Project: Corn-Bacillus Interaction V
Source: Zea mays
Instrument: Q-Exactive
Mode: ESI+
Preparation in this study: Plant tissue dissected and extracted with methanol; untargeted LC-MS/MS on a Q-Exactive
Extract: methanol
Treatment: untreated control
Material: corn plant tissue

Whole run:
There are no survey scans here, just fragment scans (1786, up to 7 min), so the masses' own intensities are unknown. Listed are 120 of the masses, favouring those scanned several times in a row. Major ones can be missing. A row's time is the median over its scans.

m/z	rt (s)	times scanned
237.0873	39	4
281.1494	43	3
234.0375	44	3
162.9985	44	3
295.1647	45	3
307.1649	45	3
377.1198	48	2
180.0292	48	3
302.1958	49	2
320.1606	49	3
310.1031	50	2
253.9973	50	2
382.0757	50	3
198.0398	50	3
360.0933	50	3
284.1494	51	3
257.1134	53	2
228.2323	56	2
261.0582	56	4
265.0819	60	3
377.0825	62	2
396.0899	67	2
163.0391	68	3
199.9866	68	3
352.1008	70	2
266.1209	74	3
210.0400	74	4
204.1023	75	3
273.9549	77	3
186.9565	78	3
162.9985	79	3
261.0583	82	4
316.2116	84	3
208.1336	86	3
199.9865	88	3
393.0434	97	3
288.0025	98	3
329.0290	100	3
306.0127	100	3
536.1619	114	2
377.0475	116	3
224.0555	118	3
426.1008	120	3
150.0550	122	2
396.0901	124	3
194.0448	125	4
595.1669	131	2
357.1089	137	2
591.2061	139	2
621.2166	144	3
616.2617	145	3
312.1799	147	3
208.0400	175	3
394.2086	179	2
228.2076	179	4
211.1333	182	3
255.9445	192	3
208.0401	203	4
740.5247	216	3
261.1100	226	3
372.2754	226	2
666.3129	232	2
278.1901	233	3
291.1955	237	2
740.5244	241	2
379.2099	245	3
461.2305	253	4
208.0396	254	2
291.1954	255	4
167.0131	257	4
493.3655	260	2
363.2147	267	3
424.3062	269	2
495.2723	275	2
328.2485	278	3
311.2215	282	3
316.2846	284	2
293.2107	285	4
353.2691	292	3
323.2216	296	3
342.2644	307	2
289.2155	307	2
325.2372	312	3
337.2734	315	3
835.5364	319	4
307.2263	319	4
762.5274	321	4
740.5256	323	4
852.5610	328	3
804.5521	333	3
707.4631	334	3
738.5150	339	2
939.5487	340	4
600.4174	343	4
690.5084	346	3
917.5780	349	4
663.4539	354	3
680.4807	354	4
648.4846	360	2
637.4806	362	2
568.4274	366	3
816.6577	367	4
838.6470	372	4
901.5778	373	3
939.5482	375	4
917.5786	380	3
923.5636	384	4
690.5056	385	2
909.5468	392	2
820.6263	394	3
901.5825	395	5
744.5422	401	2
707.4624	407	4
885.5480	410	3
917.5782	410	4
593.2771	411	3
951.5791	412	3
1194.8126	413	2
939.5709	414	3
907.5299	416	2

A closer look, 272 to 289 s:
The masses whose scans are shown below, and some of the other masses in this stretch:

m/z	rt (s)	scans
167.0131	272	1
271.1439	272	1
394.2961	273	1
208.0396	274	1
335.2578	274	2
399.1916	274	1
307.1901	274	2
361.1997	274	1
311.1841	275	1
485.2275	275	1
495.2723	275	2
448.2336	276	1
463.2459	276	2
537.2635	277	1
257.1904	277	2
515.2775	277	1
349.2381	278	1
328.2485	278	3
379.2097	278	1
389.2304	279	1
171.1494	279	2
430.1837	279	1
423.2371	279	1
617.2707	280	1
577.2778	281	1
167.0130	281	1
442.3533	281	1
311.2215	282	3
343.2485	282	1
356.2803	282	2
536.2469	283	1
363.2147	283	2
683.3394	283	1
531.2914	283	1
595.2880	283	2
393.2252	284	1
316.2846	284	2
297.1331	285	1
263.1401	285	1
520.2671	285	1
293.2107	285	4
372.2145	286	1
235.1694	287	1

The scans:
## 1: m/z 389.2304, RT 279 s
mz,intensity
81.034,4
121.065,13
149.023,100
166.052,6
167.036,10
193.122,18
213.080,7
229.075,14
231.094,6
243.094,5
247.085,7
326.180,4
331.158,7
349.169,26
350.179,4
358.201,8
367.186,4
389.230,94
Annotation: Tentative composition C21H34NaO5+. This spectrum alone may not be enough to confirm it.
Ranked candidates for C21H34O5 [M+Na]+:
22% Cortolone, CC12CCC(O)CC1CCC1C2C(=O)CC2(C)C1CCC2(O)C(O)CO
78% something else
Assigned peaks:
81.034 = C5H5O+
121.065 = C8H9O+
149.023 = C8H5O3+
193.122 = C12H17O2+
389.230 = precursor

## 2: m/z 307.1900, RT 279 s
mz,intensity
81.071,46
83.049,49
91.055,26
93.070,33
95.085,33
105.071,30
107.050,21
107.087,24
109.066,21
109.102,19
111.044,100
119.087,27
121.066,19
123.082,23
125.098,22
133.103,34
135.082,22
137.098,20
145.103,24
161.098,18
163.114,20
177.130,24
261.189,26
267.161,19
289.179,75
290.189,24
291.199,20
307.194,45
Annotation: Composition C18H27O4+; not identified further.

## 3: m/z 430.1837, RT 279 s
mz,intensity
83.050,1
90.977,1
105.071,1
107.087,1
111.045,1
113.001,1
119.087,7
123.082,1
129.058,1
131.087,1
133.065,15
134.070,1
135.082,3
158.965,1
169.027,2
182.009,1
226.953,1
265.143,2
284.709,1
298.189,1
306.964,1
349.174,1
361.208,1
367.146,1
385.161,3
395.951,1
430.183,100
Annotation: Tentative composition C21H29NNaO7+. This ion alone may not settle the call.
Assigned peaks:
83.050 = C5H7O+
105.071 = C8H9+
107.087 = C8H11+
133.065 = C9H9O+
182.009 = C7H4NO5+
265.143 = C15H21O4+
385.161 = C20H26NaO6+
430.183 = precursor

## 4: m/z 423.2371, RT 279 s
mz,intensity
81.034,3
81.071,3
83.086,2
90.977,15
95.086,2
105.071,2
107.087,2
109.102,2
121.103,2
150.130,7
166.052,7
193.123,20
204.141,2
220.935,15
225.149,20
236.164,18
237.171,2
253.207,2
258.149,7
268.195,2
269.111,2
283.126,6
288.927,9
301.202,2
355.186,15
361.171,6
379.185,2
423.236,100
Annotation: Small ions: 109.102 C8H13+, 107.087 C8H11+, 95.086 C7H11+, 83.086 C6H11+, 81.071 C6H9+, 81.034 C5H5O+.

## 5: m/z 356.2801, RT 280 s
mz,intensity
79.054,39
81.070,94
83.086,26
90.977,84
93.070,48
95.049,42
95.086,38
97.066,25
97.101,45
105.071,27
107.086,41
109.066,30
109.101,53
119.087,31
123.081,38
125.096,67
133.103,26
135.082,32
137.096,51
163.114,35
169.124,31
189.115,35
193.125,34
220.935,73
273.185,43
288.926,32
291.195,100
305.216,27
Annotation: Tentative composition C20H38NO4+.
Assigned peaks:
79.054 = C6H7+
81.070 = C6H9+
83.086 = C6H11+
93.070 = C7H9+
95.049 = C6H7O+
95.086 = C7H11+
97.066 = C6H9O+
97.101 = C7H13+
107.086 = C8H11+
109.066 = C7H9O+
109.101 = C8H13+
123.081 = C8H11O+
125.096 = C8H13O+
137.096 = C9H13O+
189.115 = C12H15NO+•

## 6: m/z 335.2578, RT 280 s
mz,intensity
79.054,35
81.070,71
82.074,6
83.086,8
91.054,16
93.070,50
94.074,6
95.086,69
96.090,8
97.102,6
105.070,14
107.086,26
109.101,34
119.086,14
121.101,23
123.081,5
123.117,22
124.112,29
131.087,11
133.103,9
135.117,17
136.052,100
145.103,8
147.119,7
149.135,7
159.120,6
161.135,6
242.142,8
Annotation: Small ions: 135.117 C10H15+, 124.112 C8H14N+, 123.117 C9H15+, 123.081 C8H11O+, 121.101 C9H13+, 119.086 C9H11+, 109.101 C8H13+, 107.086 C8H11+, 105.070 C8H9+, 97.102 C7H13+, 95.086 C7H11+, 93.070 C7H9+, 91.054 C7H7+, 83.086 C6H11+, 81.070 C6H9+, 79.054 C6H7+.

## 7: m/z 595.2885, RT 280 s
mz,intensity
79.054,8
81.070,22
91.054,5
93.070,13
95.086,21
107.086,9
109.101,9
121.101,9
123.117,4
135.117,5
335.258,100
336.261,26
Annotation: Likely the lipid LPI 18:3 (C27H47O12P, [M+H]+).
Assigned peaks:
79.054 = C6H7+
81.070 = C6H9+
91.054 = C7H7+
93.070 = C7H9+
95.086 = C7H11+
107.086 = C8H11+
109.101 = C8H13+
121.101 = C9H13+
123.117 = C9H15+
135.117 = C10H15+
335.258 = C21H35O3+

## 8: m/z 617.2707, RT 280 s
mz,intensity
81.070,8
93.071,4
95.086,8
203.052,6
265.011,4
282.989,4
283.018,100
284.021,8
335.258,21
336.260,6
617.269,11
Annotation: Elutes with scan 7, and together they fit one molecule, C27H47O12P, as [M+H]+ there and [M+Na]+ here. Tentatively the lipid LPI 18:3 (C27H47O12P, [M+Na]+).
Assigned peaks:
81.070 = C6H9+
93.071 = C7H9+
95.086 = C7H11+
203.052 = C6H12NaO6+
283.018 = C6H13NaO9P+
617.269 = precursor

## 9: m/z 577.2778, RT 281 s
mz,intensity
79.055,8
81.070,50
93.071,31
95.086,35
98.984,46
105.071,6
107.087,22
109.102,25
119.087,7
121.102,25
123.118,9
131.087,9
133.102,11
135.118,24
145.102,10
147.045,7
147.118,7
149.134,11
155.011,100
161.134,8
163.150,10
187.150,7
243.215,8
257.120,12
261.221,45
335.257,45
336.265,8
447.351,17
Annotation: Appears at about the same time as scan 7, and together they fit one molecule, C27H47O12P, as [M+H]+ there and [M+H-H2O]+ here. That would make the ion C27H46O11P+.
Assigned peaks:
79.055 = C6H7+
81.070 = C6H9+
93.071 = C7H9+
95.086 = C7H11+
98.984 = H4O4P+
107.087 = C8H11+
119.087 = C9H11+
123.118 = C9H15+
131.087 = C10H11+
145.102 = C11H13+
147.045 = C9H7O2+
155.011 = C3H8O5P+
261.221 = C18H29O+
335.257 = C21H35O3+

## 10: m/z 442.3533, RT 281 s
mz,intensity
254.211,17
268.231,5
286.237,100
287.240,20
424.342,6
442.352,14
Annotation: Tentative composition C25H48NO5+.
Assigned peaks:
254.211 = C15H28NO2+
286.237 = C16H32NO3+
424.342 = C25H46NO4+
442.352 = precursor

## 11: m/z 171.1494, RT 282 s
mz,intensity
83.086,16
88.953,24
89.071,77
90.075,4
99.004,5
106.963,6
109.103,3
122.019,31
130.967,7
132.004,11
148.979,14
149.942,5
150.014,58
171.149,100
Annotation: Tentative composition C9H19N2O+. This scan alone may not settle the call.

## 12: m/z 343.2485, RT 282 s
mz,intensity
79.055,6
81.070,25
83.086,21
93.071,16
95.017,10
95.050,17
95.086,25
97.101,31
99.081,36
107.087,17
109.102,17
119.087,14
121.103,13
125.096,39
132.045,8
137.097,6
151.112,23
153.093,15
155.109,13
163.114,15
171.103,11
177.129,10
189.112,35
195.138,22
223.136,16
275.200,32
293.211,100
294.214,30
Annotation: Tentatively the lipid FA 18:2;O3 methyl ester (C19H34O5, [M+H]+).
Assigned peaks:
79.055 = C6H7+
81.070 = C6H9+
83.086 = C6H11+
93.071 = C7H9+
95.050 = C6H7O+
95.086 = C7H11+
97.101 = C7H13+
99.081 = C6H11O+
107.087 = C8H11+
125.096 = C8H13O+
137.097 = C9H13O+
151.112 = C10H15O+
189.112 = C9H17O4+
195.138 = C12H19O2+
275.200 = C18H27O2+
293.211 = C18H29O3+

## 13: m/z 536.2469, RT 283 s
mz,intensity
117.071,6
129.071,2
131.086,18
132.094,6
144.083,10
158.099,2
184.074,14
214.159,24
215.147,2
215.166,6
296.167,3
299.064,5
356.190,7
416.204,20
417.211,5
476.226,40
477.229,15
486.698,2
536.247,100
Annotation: Mass differences fit C2H4O2 to 476.226. Small ions: 131.086 C10H11+.

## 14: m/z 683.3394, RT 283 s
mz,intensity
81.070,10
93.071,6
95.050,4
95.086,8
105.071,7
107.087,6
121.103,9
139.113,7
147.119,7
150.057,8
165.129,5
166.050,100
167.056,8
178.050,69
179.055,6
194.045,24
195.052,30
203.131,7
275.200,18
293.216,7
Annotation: Small ions: 105.071 C8H9+, 95.086 C7H11+, 93.071 C7H9+, 81.070 C6H9+.

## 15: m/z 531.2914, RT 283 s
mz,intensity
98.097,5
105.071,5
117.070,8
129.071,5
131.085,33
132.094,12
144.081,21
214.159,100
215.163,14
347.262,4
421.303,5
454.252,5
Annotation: Small ions: 144.081 C10H10N+, 131.085 C10H11+, 117.070 C9H9+, 105.071 C8H9+.

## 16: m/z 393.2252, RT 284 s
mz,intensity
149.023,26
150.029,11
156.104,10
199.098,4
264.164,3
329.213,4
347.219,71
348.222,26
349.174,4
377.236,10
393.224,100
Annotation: Likely formula C20H34O6 ([M+Na]+, ion C20H34NaO6+).
Assigned peaks:
149.023 = C8H5O3+
199.098 = C10H15O4+
347.219 = C19H32NaO4+
393.224 = precursor

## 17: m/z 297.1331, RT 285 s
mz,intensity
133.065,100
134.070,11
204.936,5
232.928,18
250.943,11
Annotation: Likely formula C15H20O6 ([M+H]+, ion C15H21O6+).
Assigned peaks:
133.065 = C9H9O+

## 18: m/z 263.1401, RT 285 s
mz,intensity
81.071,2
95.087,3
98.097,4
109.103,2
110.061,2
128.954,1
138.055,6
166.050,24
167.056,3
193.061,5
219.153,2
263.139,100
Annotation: Likely formula C14H18N2O3 ([M+H]+, ion C14H19N2O3+). Class: Benzodiazepines.
Assigned peaks:
81.071 = C6H9+
95.087 = C7H11+
98.097 = C6H12N+
110.061 = C6H8NO+
138.055 = C7H8NO2+
166.050 = C8H8NO3+
193.061 = C9H9N2O3+
263.139 = precursor

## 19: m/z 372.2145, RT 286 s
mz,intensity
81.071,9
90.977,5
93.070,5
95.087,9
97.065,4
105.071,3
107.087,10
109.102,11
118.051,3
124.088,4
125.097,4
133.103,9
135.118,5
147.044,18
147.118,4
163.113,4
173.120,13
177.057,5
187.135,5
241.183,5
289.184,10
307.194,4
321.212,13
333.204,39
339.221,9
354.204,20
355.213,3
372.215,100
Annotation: Likely formula C20H31NO4 ([M+Na]+, ion C20H31NNaO4+). This ion alone may not settle the call.
Assigned peaks:
81.071 = C6H9+
93.070 = C7H9+
97.065 = C6H9O+
105.071 = C8H9+
147.044 = C9H7O2+
163.113 = C11H15O+
173.120 = C12H15N+•
187.135 = C13H17N+•
241.183 = C17H23N+•
333.204 = C18H30NaO4+
354.204 = C20H29NNaO3+
372.215 = precursor

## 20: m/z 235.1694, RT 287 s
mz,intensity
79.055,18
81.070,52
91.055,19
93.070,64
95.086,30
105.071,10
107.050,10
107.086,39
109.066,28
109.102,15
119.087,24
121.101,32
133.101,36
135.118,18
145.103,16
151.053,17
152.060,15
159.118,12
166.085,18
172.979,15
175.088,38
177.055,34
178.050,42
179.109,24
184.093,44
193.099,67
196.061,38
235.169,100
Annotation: Composition C15H23O2+; not identified further.

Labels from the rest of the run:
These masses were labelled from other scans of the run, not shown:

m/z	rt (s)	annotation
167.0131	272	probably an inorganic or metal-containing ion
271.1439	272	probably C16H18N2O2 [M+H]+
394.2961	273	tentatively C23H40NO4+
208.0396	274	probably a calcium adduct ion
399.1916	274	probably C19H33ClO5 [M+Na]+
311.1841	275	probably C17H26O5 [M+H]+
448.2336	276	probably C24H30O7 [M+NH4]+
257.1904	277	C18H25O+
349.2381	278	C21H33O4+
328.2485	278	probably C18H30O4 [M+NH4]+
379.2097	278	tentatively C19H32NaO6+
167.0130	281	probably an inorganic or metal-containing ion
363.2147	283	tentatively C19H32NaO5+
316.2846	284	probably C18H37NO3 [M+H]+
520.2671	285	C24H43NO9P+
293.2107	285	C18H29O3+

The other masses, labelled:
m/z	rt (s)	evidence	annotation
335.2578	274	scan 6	not assigned
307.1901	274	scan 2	probably C18H27O4+
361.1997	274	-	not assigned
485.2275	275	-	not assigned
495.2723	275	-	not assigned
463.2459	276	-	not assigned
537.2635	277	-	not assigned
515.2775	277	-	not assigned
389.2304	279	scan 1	tentatively C21H34NaO5+
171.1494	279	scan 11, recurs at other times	tentatively C9H19N2O+ (perhaps background, or a peak's tail)
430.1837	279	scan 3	tentatively C21H29NNaO7+
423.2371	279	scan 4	not assigned
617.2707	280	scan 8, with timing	probably [M+Na]+ of the molecule that gives 595.2880 (likely LPI 18:3)
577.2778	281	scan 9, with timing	probably [M+H-H2O]+ of the molecule that gives 595.2880 (likely LPI 18:3)
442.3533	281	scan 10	tentatively C25H48NO5+
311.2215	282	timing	probably [M+H]+ of the molecule that gives 328.2485 (C18H30O4)
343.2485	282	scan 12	tentatively FA 18:2;O3 methyl ester, C19H34O5 [M+H]+
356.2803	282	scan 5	tentatively C20H38NO4+
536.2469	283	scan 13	not assigned
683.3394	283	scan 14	not assigned
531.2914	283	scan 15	not assigned
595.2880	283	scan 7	likely LPI 18:3, C27H47O12P [M+H]+
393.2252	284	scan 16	probably C20H34O6 [M+Na]+
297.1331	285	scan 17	probably C15H20O6 [M+H]+
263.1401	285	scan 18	probably C14H18N2O3 [M+H]+
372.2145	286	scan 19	probably C20H31NO4 [M+Na]+
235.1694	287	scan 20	probably C15H23O2+

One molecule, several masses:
- At 278 s, 2 masses probably come from one molecule, C18H30O4: 328.2485 [M+NH4]+ and 311.2215 [M+H]+.
- At 283 s, 3 masses probably come from one molecule, likely LPI 18:3 (C27H47O12P): 595.2880 [M+H]+, 617.2707 [M+Na]+ and 577.2778 [M+H-H2O]+.